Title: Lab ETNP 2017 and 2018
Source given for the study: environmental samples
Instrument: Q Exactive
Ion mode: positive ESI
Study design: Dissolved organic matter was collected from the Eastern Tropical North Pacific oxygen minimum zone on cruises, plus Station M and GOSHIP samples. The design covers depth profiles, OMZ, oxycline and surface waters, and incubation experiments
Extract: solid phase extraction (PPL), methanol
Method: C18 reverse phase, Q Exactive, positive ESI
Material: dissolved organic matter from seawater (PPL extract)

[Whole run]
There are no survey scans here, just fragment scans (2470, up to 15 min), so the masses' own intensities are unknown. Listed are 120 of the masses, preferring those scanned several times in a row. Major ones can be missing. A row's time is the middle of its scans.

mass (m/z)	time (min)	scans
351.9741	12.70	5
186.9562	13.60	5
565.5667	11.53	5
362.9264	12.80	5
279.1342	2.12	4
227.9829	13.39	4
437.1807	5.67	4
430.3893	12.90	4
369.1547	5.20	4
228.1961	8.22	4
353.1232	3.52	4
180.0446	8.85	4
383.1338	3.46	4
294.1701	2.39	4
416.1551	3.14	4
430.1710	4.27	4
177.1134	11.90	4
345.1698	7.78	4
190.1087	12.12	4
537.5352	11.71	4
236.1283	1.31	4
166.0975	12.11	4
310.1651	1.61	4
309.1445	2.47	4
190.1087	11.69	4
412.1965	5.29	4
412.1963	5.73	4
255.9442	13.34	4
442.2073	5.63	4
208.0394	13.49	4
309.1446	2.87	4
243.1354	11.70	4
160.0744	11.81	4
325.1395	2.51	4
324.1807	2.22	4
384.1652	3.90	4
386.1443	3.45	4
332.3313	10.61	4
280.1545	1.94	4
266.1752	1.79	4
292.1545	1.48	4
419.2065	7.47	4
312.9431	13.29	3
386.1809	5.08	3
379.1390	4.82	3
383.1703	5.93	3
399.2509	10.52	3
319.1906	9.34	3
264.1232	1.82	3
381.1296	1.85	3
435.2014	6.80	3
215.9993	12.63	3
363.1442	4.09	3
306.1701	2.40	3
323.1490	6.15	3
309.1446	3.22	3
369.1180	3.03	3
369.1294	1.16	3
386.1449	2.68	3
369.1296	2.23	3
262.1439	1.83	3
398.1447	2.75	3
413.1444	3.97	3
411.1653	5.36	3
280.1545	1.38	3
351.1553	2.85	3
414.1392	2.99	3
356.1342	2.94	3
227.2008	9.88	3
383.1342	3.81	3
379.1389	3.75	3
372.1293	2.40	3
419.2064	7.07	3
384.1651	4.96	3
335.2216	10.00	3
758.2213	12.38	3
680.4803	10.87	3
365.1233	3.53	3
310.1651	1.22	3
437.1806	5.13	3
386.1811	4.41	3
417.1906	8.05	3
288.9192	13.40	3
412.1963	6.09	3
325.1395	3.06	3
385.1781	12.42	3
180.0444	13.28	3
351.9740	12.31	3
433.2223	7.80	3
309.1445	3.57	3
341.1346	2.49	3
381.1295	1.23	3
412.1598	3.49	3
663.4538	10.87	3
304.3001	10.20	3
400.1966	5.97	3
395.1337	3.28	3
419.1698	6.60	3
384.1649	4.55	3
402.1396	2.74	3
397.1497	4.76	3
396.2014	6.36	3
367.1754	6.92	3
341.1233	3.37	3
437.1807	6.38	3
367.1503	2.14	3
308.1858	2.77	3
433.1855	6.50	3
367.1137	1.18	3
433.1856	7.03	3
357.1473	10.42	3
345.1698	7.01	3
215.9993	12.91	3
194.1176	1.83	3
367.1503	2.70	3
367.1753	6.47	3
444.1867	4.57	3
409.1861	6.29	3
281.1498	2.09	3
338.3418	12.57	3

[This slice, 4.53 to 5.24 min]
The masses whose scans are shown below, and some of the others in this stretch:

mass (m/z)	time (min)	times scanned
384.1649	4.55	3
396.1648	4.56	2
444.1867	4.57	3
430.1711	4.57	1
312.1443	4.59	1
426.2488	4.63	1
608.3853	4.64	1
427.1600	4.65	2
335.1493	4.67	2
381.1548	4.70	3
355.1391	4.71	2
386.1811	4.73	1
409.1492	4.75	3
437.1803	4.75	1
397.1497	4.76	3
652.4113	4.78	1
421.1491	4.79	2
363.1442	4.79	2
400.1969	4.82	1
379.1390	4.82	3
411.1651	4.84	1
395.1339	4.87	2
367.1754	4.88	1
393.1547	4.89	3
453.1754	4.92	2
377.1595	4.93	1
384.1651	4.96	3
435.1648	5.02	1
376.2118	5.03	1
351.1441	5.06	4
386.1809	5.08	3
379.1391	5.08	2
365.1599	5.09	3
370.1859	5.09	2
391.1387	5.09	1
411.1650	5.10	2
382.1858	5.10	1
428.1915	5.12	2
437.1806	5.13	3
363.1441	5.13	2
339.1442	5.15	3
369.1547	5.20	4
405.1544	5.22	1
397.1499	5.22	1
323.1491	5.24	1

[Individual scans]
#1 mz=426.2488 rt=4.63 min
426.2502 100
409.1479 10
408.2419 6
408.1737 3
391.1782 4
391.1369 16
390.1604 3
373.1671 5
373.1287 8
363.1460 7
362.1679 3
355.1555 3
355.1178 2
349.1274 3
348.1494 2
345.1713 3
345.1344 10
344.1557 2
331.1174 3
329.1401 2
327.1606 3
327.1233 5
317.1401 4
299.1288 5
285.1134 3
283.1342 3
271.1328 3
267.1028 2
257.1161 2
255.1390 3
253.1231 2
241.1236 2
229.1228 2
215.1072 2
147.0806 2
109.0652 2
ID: Low-mass fragments fit 109.0652 C7H9O+.

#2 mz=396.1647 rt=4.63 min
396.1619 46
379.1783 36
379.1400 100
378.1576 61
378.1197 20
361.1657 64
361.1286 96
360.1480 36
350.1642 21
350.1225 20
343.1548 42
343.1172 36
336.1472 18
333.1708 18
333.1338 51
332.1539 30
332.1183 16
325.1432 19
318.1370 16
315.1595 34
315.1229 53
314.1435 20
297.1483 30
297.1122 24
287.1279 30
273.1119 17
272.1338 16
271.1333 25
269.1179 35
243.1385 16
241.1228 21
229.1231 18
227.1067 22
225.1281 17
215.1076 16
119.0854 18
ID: C19H26NO8+; most likely C19H22O8 as [M+NH4]+. No structure assigned. (p = 0.86).
Peak formulas, by exact mass:
- m/z 396.1619 C19H26NO8+ (precursor)
- m/z 379.1400 C19H23O8+
- m/z 361.1286 C19H21O7+
- m/z 343.1172 C19H19O6+
- m/z 333.1338 C18H21O6+
- m/z 315.1229 C18H19O5+
- m/z 297.1122 C18H17O4+
- m/z 287.1279 C17H19O4+
- m/z 273.1119 C16H17O4+
- m/z 271.1333 C17H19O3+
- m/z 269.1179 C17H17O3+
- m/z 243.1385 C16H19O2+
- m/z 241.1228 C16H17O2+
- m/z 229.1231 C15H17O2+
- m/z 227.1067 C15H15O2+
- m/z 225.1281 C16H17O+
- m/z 215.1076 C14H15O2+
- m/z 119.0854 C9H11+

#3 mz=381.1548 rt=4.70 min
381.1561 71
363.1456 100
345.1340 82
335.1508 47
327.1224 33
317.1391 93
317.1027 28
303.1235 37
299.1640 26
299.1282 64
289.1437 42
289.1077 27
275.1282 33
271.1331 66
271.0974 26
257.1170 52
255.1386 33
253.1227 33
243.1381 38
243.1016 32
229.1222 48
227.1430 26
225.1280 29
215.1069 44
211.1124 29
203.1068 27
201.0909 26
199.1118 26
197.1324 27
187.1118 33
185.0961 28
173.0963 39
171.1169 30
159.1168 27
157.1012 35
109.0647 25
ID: C19H25O8+; most likely C19H24O8 as [M+H]+. No structure assigned. (p = 0.95).
Peak formulas, by exact mass:
- m/z 381.1561 C19H25O8+ (precursor)
- m/z 345.1340 C19H21O6+
- m/z 327.1224 C19H19O5+
- m/z 317.1391 C18H21O5+
- m/z 317.1027 C17H17O6+
- m/z 303.1235 C17H19O5+
- m/z 299.1282 C18H19O4+
- m/z 289.1437 C17H21O4+
- m/z 289.1077 C16H17O5+
- m/z 275.1282 C16H19O4+
- m/z 271.1331 C17H19O3+
- m/z 271.0974 C16H15O4+
- m/z 257.1170 C16H17O3+
- m/z 255.1386 C17H19O2+
- m/z 253.1227 C17H17O2+
- m/z 243.1381 C16H19O2+
- m/z 243.1016 C15H15O3+
- m/z 229.1222 C15H17O2+
- m/z 227.1430 C16H19O+
- m/z 225.1280 C16H17O+
- m/z 215.1069 C14H15O2+
- m/z 211.1124 C15H15O+
- m/z 203.1068 C13H15O2+
- m/z 201.0909 C13H13O2+
- m/z 199.1118 C14H15O+
- m/z 197.1324 C15H17+
- m/z 187.1118 C13H15O+
- m/z 185.0961 C13H13O+
- m/z 173.0963 C12H13O+
- m/z 171.1169 C13H15+
- m/z 159.1168 C12H15+
- m/z 157.1012 C12H13+
- m/z 109.0647 C7H9O+

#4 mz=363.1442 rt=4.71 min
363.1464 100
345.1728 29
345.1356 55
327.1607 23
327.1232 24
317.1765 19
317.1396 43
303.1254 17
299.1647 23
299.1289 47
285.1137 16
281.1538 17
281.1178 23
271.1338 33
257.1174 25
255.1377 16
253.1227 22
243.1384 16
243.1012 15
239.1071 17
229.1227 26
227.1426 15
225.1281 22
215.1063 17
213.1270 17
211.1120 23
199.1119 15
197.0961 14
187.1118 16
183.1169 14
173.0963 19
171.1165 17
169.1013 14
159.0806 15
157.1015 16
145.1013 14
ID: Neutral losses: 2 H2O to 327.1232, CH2O2 to 317.1396, CH2O2 + H2O to 299.1289, C6H8O6 to 187.1118. Low-mass fragments fit 171.1165 C13H15+, 169.1013 C13H13+, 157.1015 C12H13+, 145.1013 C11H13+.

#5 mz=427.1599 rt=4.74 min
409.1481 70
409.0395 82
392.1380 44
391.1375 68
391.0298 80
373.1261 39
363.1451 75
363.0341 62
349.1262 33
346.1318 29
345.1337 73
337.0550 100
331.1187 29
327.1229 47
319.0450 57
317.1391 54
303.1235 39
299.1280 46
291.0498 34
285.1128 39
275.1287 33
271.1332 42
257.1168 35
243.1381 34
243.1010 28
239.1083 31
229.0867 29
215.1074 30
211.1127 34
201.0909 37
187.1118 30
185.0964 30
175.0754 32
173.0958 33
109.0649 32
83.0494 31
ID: C20H27O10+; most likely C20H26O10 as [M+H]+. No structure assigned. A better scan would help confirm this. (p = 0.92).
Peak formulas, by exact mass:
- m/z 363.1451 C19H23O7+
- m/z 345.1337 C19H21O6+
- m/z 331.1187 C18H19O6+
- m/z 327.1229 C19H19O5+
- m/z 317.1391 C18H21O5+
- m/z 303.1235 C17H19O5+
- m/z 299.1280 C18H19O4+
- m/z 285.1128 C17H17O4+
- m/z 275.1287 C16H19O4+
- m/z 271.1332 C17H19O3+
- m/z 257.1168 C16H17O3+
- m/z 243.1381 C16H19O2+
- m/z 243.1010 C15H15O3+
- m/z 229.0867 C14H13O3+
- m/z 215.1074 C14H15O2+
- m/z 211.1127 C15H15O+
- m/z 201.0909 C13H13O2+
- m/z 187.1118 C13H15O+
- m/z 185.0964 C13H13O+
- m/z 175.0754 C11H11O2+
- m/z 173.0958 C12H13O+
- m/z 109.0649 C7H9O+
- m/z 83.0494 C5H7O+

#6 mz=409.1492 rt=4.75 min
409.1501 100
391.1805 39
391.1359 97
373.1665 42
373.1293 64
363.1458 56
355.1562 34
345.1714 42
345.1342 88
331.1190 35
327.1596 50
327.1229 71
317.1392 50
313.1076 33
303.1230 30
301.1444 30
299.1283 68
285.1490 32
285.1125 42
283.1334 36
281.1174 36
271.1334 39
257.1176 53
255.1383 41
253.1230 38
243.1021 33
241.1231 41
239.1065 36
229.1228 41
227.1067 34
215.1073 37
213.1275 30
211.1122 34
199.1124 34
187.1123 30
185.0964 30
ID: The ion is C20H25O9+. (p = 1.00).
Peak formulas, by exact mass:
- m/z 409.1501 C20H25O9+ (precursor)
- m/z 373.1293 C20H21O7+
- m/z 345.1342 C19H21O6+
- m/z 331.1190 C18H19O6+
- m/z 327.1229 C19H19O5+
- m/z 317.1392 C18H21O5+
- m/z 313.1076 C18H17O5+
- m/z 303.1230 C17H19O5+
- m/z 301.1444 C18H21O4+
- m/z 299.1283 C18H19O4+
- m/z 285.1490 C18H21O3+
- m/z 285.1125 C17H17O4+
- m/z 283.1334 C18H19O3+
- m/z 281.1174 C18H17O3+
- m/z 271.1334 C17H19O3+
- m/z 257.1176 C16H17O3+
- m/z 255.1383 C17H19O2+
- m/z 253.1230 C17H17O2+
- m/z 243.1021 C15H15O3+
- m/z 241.1231 C16H17O2+
- m/z 239.1065 C16H15O2+
- m/z 229.1228 C15H17O2+
- m/z 227.1067 C15H15O2+
- m/z 215.1073 C14H15O2+
- m/z 213.1275 C15H17O+
- m/z 211.1122 C15H15O+
- m/z 199.1124 C14H15O+
- m/z 187.1123 C13H15O+
- m/z 185.0964 C13H13O+

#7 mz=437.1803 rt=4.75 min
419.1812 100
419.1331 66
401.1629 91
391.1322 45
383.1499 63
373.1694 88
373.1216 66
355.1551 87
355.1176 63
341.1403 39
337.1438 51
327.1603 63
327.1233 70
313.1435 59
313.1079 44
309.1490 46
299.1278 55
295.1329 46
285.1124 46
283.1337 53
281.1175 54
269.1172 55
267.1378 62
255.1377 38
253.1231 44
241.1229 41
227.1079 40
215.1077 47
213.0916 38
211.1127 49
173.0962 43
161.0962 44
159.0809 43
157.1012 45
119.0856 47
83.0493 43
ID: C22H29O9+; most likely C22H28O9 as [M+H]+. No structure assigned. (p = 0.86).
Peak formulas, by exact mass:
- m/z 383.1499 C22H23O6+
- m/z 355.1551 C21H23O5+
- m/z 355.1176 C20H19O6+
- m/z 337.1438 C21H21O4+
- m/z 327.1603 C20H23O4+
- m/z 327.1233 C19H19O5+
- m/z 313.1435 C19H21O4+
- m/z 309.1490 C20H21O3+
- m/z 299.1278 C18H19O4+
- m/z 295.1329 C19H19O3+
- m/z 285.1124 C17H17O4+
- m/z 283.1337 C18H19O3+
- m/z 269.1172 C17H17O3+
- m/z 267.1378 C18H19O2+
- m/z 255.1377 C17H19O2+
- m/z 253.1231 C17H17O2+
- m/z 241.1229 C16H17O2+
- m/z 215.1077 C14H15O2+
- m/z 213.0916 C14H13O2+
- m/z 211.1127 C15H15O+
- m/z 173.0962 C12H13O+
- m/z 161.0962 C11H13O+
- m/z 159.0809 C11H11O+
- m/z 157.1012 C12H13+
- m/z 119.0856 C9H11+
- m/z 83.0493 C5H7O+

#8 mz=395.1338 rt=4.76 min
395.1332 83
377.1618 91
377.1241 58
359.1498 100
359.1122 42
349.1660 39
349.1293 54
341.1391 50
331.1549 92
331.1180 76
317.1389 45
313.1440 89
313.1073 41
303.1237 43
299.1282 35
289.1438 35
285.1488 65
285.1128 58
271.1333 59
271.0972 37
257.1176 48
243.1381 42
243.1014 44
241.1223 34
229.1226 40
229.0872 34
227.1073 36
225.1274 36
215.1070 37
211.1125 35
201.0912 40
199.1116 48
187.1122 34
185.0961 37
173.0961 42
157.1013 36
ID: C19H23O9+; most likely C19H22O9 as [M+H]+. No structure assigned. (p = 0.93).
Peak formulas, by exact mass:
- m/z 395.1332 C19H23O9+ (precursor)
- m/z 377.1241 C19H21O8+
- m/z 359.1122 C19H19O7+
- m/z 349.1293 C18H21O7+
- m/z 331.1180 C18H19O6+
- m/z 317.1389 C18H21O5+
- m/z 313.1073 C18H17O5+
- m/z 303.1237 C17H19O5+
- m/z 299.1282 C18H19O4+
- m/z 289.1438 C17H21O4+
- m/z 285.1128 C17H17O4+
- m/z 271.1333 C17H19O3+
- m/z 271.0972 C16H15O4+
- m/z 257.1176 C16H17O3+
- m/z 243.1381 C16H19O2+
- m/z 243.1014 C15H15O3+
- m/z 241.1223 C16H17O2+
- m/z 229.1226 C15H17O2+
- m/z 227.1073 C15H15O2+
- m/z 225.1274 C16H17O+
- m/z 215.1070 C14H15O2+
- m/z 211.1125 C15H15O+
- m/z 201.0912 C13H13O2+
- m/z 199.1116 C14H15O+
- m/z 187.1122 C13H15O+
- m/z 185.0961 C13H13O+
- m/z 173.0961 C12H13O+
- m/z 157.1013 C12H13+

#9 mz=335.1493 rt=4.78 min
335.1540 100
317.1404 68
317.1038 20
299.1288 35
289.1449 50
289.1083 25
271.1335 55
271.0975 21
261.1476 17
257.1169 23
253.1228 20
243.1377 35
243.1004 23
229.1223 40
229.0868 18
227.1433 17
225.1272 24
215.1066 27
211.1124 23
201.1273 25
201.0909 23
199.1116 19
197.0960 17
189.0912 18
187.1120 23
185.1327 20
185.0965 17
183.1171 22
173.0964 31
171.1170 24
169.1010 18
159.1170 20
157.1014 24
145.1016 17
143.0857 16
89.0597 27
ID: Neutral losses: 2 H2O to 299.1288, CH2O2 to 289.1449, CH2O2 + H2O to 271.1335, C6H10O5 to 173.0964. Low-mass fragments fit 171.1170 C13H15+, 169.1010 C13H13+, 159.1170 C12H15+, 157.1014 C12H13+, 145.1016 C11H13+, 143.0857 C11H11+, 89.0597 C4H9O2+.

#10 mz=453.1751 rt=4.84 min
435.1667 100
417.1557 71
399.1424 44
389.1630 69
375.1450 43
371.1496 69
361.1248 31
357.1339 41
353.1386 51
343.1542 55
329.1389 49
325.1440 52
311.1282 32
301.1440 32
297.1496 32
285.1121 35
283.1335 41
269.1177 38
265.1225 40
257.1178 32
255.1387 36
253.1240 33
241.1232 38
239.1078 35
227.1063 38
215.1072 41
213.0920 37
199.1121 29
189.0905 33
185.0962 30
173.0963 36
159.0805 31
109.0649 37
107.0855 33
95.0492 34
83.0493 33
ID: C22H29O10+; most likely C22H28O10 as [M+H]+. No structure assigned. (p = 0.92).
Peak formulas, by exact mass:
- m/z 435.1667 C22H27O9+
- m/z 417.1557 C22H25O8+
- m/z 375.1450 C20H23O7+
- m/z 371.1496 C21H23O6+
- m/z 357.1339 C20H21O6+
- m/z 353.1386 C21H21O5+
- m/z 343.1542 C20H23O5+
- m/z 329.1389 C19H21O5+
- m/z 325.1440 C20H21O4+
- m/z 311.1282 C19H19O4+
- m/z 301.1440 C18H21O4+
- m/z 297.1496 C19H21O3+
- m/z 285.1121 C17H17O4+
- m/z 283.1335 C18H19O3+
- m/z 269.1177 C17H17O3+
- m/z 257.1178 C16H17O3+
- m/z 255.1387 C17H19O2+
- m/z 241.1232 C16H17O2+
- m/z 239.1078 C16H15O2+
- m/z 227.1063 C15H15O2+
- m/z 215.1072 C14H15O2+
- m/z 213.0920 C14H13O2+
- m/z 199.1121 C14H15O+
- m/z 189.0905 C12H13O2+
- m/z 185.0962 C13H13O+
- m/z 173.0963 C12H13O+
- m/z 159.0805 C11H11O+
- m/z 109.0649 C7H9O+
- m/z 107.0855 C8H11+
- m/z 95.0492 C6H7O+
- m/z 83.0493 C5H7O+

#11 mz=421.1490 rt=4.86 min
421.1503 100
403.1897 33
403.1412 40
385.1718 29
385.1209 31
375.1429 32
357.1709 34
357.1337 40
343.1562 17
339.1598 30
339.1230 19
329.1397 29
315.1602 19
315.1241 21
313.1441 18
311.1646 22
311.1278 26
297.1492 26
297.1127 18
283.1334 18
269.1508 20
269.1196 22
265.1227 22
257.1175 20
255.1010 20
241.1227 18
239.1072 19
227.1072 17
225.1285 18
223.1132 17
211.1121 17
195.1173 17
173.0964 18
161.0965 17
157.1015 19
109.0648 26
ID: The ion is C21H25O9+. A better scan would help confirm this. (p = 0.95).
Peak formulas, by exact mass:
- m/z 421.1503 C21H25O9+ (precursor)
- m/z 375.1429 C20H23O7+
- m/z 357.1337 C20H21O6+
- m/z 339.1230 C20H19O5+
- m/z 329.1397 C19H21O5+
- m/z 315.1602 C19H23O4+
- m/z 315.1241 C18H19O5+
- m/z 313.1441 C19H21O4+
- m/z 311.1278 C19H19O4+
- m/z 297.1492 C19H21O3+
- m/z 297.1127 C18H17O4+
- m/z 283.1334 C18H19O3+
- m/z 265.1227 C18H17O2+
- m/z 257.1175 C16H17O3+
- m/z 255.1010 C16H15O3+
- m/z 241.1227 C16H17O2+
- m/z 239.1072 C16H15O2+
- m/z 227.1072 C15H15O2+
- m/z 225.1285 C16H17O+
- m/z 211.1121 C15H15O+
- m/z 195.1173 C15H15+
- m/z 173.0964 C12H13O+
- m/z 161.0965 C11H13O+
- m/z 157.1015 C12H13+
- m/z 109.0648 C7H9O+

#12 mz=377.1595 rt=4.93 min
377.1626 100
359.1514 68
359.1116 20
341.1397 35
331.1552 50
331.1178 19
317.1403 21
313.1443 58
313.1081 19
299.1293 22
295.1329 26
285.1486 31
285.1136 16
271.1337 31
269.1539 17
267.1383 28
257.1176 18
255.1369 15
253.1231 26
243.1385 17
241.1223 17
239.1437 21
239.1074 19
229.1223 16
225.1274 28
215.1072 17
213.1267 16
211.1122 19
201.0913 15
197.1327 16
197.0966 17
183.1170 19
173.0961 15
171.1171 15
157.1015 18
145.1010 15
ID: Neutral losses: 2 H2O to 341.1397, CH2O2 to 331.1552, C2H6O to 331.1178, CH2O2 + H2O to 313.1443. Low-mass fragments fit 171.1171 C13H15+, 157.1015 C12H13+, 145.1010 C11H13+.

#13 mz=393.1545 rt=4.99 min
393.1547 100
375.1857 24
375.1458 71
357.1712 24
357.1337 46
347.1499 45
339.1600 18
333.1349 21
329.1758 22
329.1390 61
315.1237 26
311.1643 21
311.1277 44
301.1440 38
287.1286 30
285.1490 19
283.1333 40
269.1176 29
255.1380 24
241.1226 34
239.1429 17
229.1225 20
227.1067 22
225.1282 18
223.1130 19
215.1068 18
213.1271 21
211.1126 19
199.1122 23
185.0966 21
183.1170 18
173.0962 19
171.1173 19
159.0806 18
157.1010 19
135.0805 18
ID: The ion is C20H25O8+. (p = 1.00).
Peak formulas, by exact mass:
- m/z 393.1547 C20H25O8+ (precursor)
- m/z 357.1337 C20H21O6+
- m/z 347.1499 C19H23O6+
- m/z 329.1390 C19H21O5+
- m/z 315.1237 C18H19O5+
- m/z 311.1277 C19H19O4+
- m/z 301.1440 C18H21O4+
- m/z 287.1286 C17H19O4+
- m/z 285.1490 C18H21O3+
- m/z 283.1333 C18H19O3+
- m/z 269.1176 C17H17O3+
- m/z 255.1380 C17H19O2+
- m/z 241.1226 C16H17O2+
- m/z 239.1429 C17H19O+
- m/z 229.1225 C15H17O2+
- m/z 227.1067 C15H15O2+
- m/z 225.1282 C16H17O+
- m/z 215.1068 C14H15O2+
- m/z 213.1271 C15H17O+
- m/z 211.1126 C15H15O+
- m/z 199.1122 C14H15O+
- m/z 185.0966 C13H13O+
- m/z 183.1170 C14H15+
- m/z 173.0962 C12H13O+
- m/z 171.1173 C13H15+
- m/z 159.0806 C11H11O+
- m/z 157.1010 C12H13+
- m/z 135.0805 C9H11O+

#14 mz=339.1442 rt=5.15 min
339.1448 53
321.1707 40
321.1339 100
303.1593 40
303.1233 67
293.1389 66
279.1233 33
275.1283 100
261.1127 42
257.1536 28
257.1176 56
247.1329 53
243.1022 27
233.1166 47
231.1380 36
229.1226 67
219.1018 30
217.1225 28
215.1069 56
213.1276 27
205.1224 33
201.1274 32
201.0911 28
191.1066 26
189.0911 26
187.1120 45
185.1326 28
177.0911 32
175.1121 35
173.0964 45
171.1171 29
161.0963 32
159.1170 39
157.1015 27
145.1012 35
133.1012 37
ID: C17H23O7+; most likely C17H22O7 as [M+H]+. No structure assigned. (p = 0.97).
Peak formulas, by exact mass:
- m/z 339.1448 C17H23O7+ (precursor)
- m/z 321.1339 C17H21O6+
- m/z 303.1233 C17H19O5+
- m/z 293.1389 C16H21O5+
- m/z 279.1233 C15H19O5+
- m/z 275.1283 C16H19O4+
- m/z 261.1127 C15H17O4+
- m/z 257.1176 C16H17O3+
- m/z 247.1329 C15H19O3+
- m/z 243.1022 C15H15O3+
- m/z 233.1166 C14H17O3+
- m/z 231.1380 C15H19O2+
- m/z 229.1226 C15H17O2+
- m/z 219.1018 C13H15O3+
- m/z 217.1225 C14H17O2+
- m/z 215.1069 C14H15O2+
- m/z 213.1276 C15H17O+
- m/z 205.1224 C13H17O2+
- m/z 201.1274 C14H17O+
- m/z 201.0911 C13H13O2+
- m/z 191.1066 C12H15O2+
- m/z 189.0911 C12H13O2+
- m/z 187.1120 C13H15O+
- m/z 185.1326 C14H17+
- m/z 177.0911 C11H13O2+
- m/z 175.1121 C12H15O+
- m/z 173.0964 C12H13O+
- m/z 171.1171 C13H15+
- m/z 161.0963 C11H13O+
- m/z 159.1170 C12H15+
- m/z 157.1015 C12H13+
- m/z 145.1012 C11H13+
- m/z 133.1012 C10H13+

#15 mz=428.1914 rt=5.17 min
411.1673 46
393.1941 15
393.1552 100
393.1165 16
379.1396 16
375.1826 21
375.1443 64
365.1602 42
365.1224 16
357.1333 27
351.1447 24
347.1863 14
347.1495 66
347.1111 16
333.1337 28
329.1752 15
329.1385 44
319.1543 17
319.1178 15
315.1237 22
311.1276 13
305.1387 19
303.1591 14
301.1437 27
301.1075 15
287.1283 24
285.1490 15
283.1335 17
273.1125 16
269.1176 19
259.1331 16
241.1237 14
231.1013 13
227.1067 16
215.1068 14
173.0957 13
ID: C20H30NO9+; most likely C20H26O9 as [M+NH4]+. No structure assigned. (p = 0.98).
Peak formulas, by exact mass:
- m/z 393.1552 C20H25O8+
- m/z 379.1396 C19H23O8+
- m/z 375.1443 C20H23O7+
- m/z 365.1602 C19H25O7+
- m/z 365.1224 C18H21O8+
- m/z 357.1333 C20H21O6+
- m/z 351.1447 C18H23O7+
- m/z 347.1495 C19H23O6+
- m/z 333.1337 C18H21O6+
- m/z 329.1385 C19H21O5+
- m/z 319.1543 C18H23O5+
- m/z 319.1178 C17H19O6+
- m/z 315.1237 C18H19O5+
- m/z 311.1276 C19H19O4+
- m/z 305.1387 C17H21O5+
- m/z 303.1591 C18H23O4+
- m/z 301.1437 C18H21O4+
- m/z 301.1075 C17H17O5+
- m/z 287.1283 C17H19O4+
- m/z 285.1490 C18H21O3+
- m/z 283.1335 C18H19O3+
- m/z 269.1176 C17H17O3+
- m/z 259.1331 C16H19O3+
- m/z 231.1013 C14H15O3+
- m/z 227.1067 C15H15O2+
- m/z 215.1068 C14H15O2+
- m/z 173.0957 C12H13O+

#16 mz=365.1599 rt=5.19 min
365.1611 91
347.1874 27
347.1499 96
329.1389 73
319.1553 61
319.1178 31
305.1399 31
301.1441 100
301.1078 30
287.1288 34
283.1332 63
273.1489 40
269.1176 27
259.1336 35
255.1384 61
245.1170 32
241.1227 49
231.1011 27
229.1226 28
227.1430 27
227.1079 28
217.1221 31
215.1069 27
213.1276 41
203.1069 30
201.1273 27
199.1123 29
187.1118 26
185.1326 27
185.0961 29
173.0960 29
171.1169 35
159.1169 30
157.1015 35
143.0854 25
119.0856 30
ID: The ion is C19H25O7+. (p = 1.00).
Peak formulas, by exact mass:
- m/z 365.1611 C19H25O7+ (precursor)
- m/z 347.1499 C19H23O6+
- m/z 329.1389 C19H21O5+
- m/z 319.1553 C18H23O5+
- m/z 319.1178 C17H19O6+
- m/z 301.1441 C18H21O4+
- m/z 301.1078 C17H17O5+
- m/z 287.1288 C17H19O4+
- m/z 283.1332 C18H19O3+
- m/z 273.1489 C17H21O3+
- m/z 269.1176 C17H17O3+
- m/z 259.1336 C16H19O3+
- m/z 255.1384 C17H19O2+
- m/z 245.1170 C15H17O3+
- m/z 241.1227 C16H17O2+
- m/z 231.1011 C14H15O3+
- m/z 229.1226 C15H17O2+
- m/z 227.1430 C16H19O+
- m/z 217.1221 C14H17O2+
- m/z 215.1069 C14H15O2+
- m/z 213.1276 C15H17O+
- m/z 203.1069 C13H15O2+
- m/z 201.1273 C14H17O+
- m/z 199.1123 C14H15O+
- m/z 187.1118 C13H15O+
- m/z 185.1326 C14H17+
- m/z 185.0961 C13H13O+
- m/z 173.0960 C12H13O+
- m/z 171.1169 C13H15+
- m/z 159.1169 C12H15+
- m/z 157.1015 C12H13+
- m/z 143.0854 C11H11+
- m/z 119.0856 C9H11+

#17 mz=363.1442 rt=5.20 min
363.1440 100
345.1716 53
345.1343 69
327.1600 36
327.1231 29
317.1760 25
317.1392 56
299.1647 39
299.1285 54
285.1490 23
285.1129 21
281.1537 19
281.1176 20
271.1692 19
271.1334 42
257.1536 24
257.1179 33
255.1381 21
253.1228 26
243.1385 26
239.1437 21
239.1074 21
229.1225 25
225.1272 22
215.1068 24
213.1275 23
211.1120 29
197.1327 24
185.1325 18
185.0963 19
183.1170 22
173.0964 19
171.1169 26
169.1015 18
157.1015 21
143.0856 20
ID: The ion is C19H23O7+. (p = 0.99).
Peak formulas, by exact mass:
- m/z 363.1440 C19H23O7+ (precursor)
- m/z 345.1343 C19H21O6+
- m/z 327.1231 C19H19O5+
- m/z 317.1392 C18H21O5+
- m/z 299.1285 C18H19O4+
- m/z 285.1490 C18H21O3+
- m/z 285.1129 C17H17O4+
- m/z 281.1176 C18H17O3+
- m/z 271.1334 C17H19O3+
- m/z 257.1536 C17H21O2+
- m/z 257.1179 C16H17O3+
- m/z 255.1381 C17H19O2+
- m/z 253.1228 C17H17O2+
- m/z 243.1385 C16H19O2+
- m/z 239.1437 C17H19O+
- m/z 239.1074 C16H15O2+
- m/z 229.1225 C15H17O2+
- m/z 225.1272 C16H17O+
- m/z 215.1068 C14H15O2+
- m/z 213.1275 C15H17O+
- m/z 211.1120 C15H15O+
- m/z 197.1327 C15H17+
- m/z 185.1325 C14H17+
- m/z 185.0963 C13H13O+
- m/z 183.1170 C14H15+
- m/z 173.0964 C12H13O+
- m/z 171.1169 C13H15+
- m/z 169.1015 C13H13+
- m/z 157.1015 C12H13+
- m/z 143.0856 C11H11+

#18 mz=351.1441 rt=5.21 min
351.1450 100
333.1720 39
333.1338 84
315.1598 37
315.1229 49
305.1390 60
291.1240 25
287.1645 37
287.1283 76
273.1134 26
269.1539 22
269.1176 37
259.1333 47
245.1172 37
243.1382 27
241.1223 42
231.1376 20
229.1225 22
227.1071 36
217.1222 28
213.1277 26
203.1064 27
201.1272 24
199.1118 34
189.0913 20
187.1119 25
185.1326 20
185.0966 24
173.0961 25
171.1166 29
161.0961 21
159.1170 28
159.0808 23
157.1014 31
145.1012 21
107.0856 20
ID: The ion is C18H23O7+. (p = 1.00).
Peak formulas, by exact mass:
- m/z 351.1450 C18H23O7+ (precursor)
- m/z 333.1338 C18H21O6+
- m/z 315.1229 C18H19O5+
- m/z 305.1390 C17H21O5+
- m/z 291.1240 C16H19O5+
- m/z 287.1283 C17H19O4+
- m/z 273.1134 C16H17O4+
- m/z 269.1176 C17H17O3+
- m/z 259.1333 C16H19O3+
- m/z 245.1172 C15H17O3+
- m/z 243.1382 C16H19O2+
- m/z 241.1223 C16H17O2+
- m/z 231.1376 C15H19O2+
- m/z 229.1225 C15H17O2+
- m/z 227.1071 C15H15O2+
- m/z 217.1222 C14H17O2+
- m/z 213.1277 C15H17O+
- m/z 203.1064 C13H15O2+
- m/z 201.1272 C14H17O+
- m/z 199.1118 C14H15O+
- m/z 189.0913 C12H13O2+
- m/z 187.1119 C13H15O+
- m/z 185.1326 C14H17+
- m/z 185.0966 C13H13O+
- m/z 173.0961 C12H13O+
- m/z 171.1166 C13H15+
- m/z 161.0961 C11H13O+
- m/z 159.1170 C12H15+
- m/z 159.0808 C11H11O+
- m/z 157.1014 C12H13+
- m/z 145.1012 C11H13+
- m/z 107.0856 C8H11+

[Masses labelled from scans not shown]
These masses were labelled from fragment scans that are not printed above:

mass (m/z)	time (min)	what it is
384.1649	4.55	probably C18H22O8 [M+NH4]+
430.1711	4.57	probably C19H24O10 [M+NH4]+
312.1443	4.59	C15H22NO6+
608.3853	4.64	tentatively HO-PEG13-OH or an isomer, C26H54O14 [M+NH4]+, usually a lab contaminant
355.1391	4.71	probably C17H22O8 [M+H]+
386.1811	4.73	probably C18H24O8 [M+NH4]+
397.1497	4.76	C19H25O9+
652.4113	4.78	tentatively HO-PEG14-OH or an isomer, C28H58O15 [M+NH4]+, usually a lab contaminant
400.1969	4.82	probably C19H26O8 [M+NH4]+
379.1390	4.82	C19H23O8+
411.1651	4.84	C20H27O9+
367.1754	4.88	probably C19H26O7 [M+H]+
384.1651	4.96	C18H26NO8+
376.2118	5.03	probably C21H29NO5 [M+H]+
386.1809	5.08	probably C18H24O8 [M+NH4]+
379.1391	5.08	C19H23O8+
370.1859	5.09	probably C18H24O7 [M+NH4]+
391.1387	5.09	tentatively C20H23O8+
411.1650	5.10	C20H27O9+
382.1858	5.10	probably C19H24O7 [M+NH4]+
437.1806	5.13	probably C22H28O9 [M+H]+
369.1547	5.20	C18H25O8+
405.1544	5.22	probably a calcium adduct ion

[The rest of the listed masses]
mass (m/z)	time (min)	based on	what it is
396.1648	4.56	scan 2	probably C19H22O8 [M+NH4]+
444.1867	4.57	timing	probably [M+NH4]+ of the molecule that gives 427.1600 (C20H26O10)
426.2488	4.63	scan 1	unknown
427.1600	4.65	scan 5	probably C20H26O10 [M+H]+
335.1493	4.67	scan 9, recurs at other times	unknown (perhaps background, or a peak's tail)
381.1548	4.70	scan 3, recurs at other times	probably C19H24O8 [M+H]+ (perhaps background, or a peak's tail)
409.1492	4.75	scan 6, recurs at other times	C20H25O9+ (perhaps background, or a peak's tail)
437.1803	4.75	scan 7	probably C22H28O9 [M+H]+
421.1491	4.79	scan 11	probably C21H25O9+
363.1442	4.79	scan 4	unknown
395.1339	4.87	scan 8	probably C19H22O9 [M+H]+
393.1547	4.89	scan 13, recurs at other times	C20H25O8+ (perhaps background, or a peak's tail)
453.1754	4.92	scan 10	probably C22H28O10 [M+H]+
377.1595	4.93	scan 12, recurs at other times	unknown (perhaps background, or a peak's tail)
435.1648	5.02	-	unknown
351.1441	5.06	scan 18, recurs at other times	C18H23O7+ (perhaps background, or a peak's tail)
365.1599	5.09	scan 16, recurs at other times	C19H25O7+ (perhaps background, or a peak's tail)
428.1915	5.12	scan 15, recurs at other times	probably C20H26O9 [M+NH4]+ (perhaps background, or a peak's tail)
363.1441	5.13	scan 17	C19H23O7+
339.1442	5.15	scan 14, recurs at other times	probably C17H22O7 [M+H]+ (perhaps background, or a peak's tail)
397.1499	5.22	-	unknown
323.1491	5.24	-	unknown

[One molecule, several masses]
- At 4.65 min, 2 masses probably come from one molecule, C20H26O10: 427.1600 [M+H]+ and 444.1867 [M+NH4]+.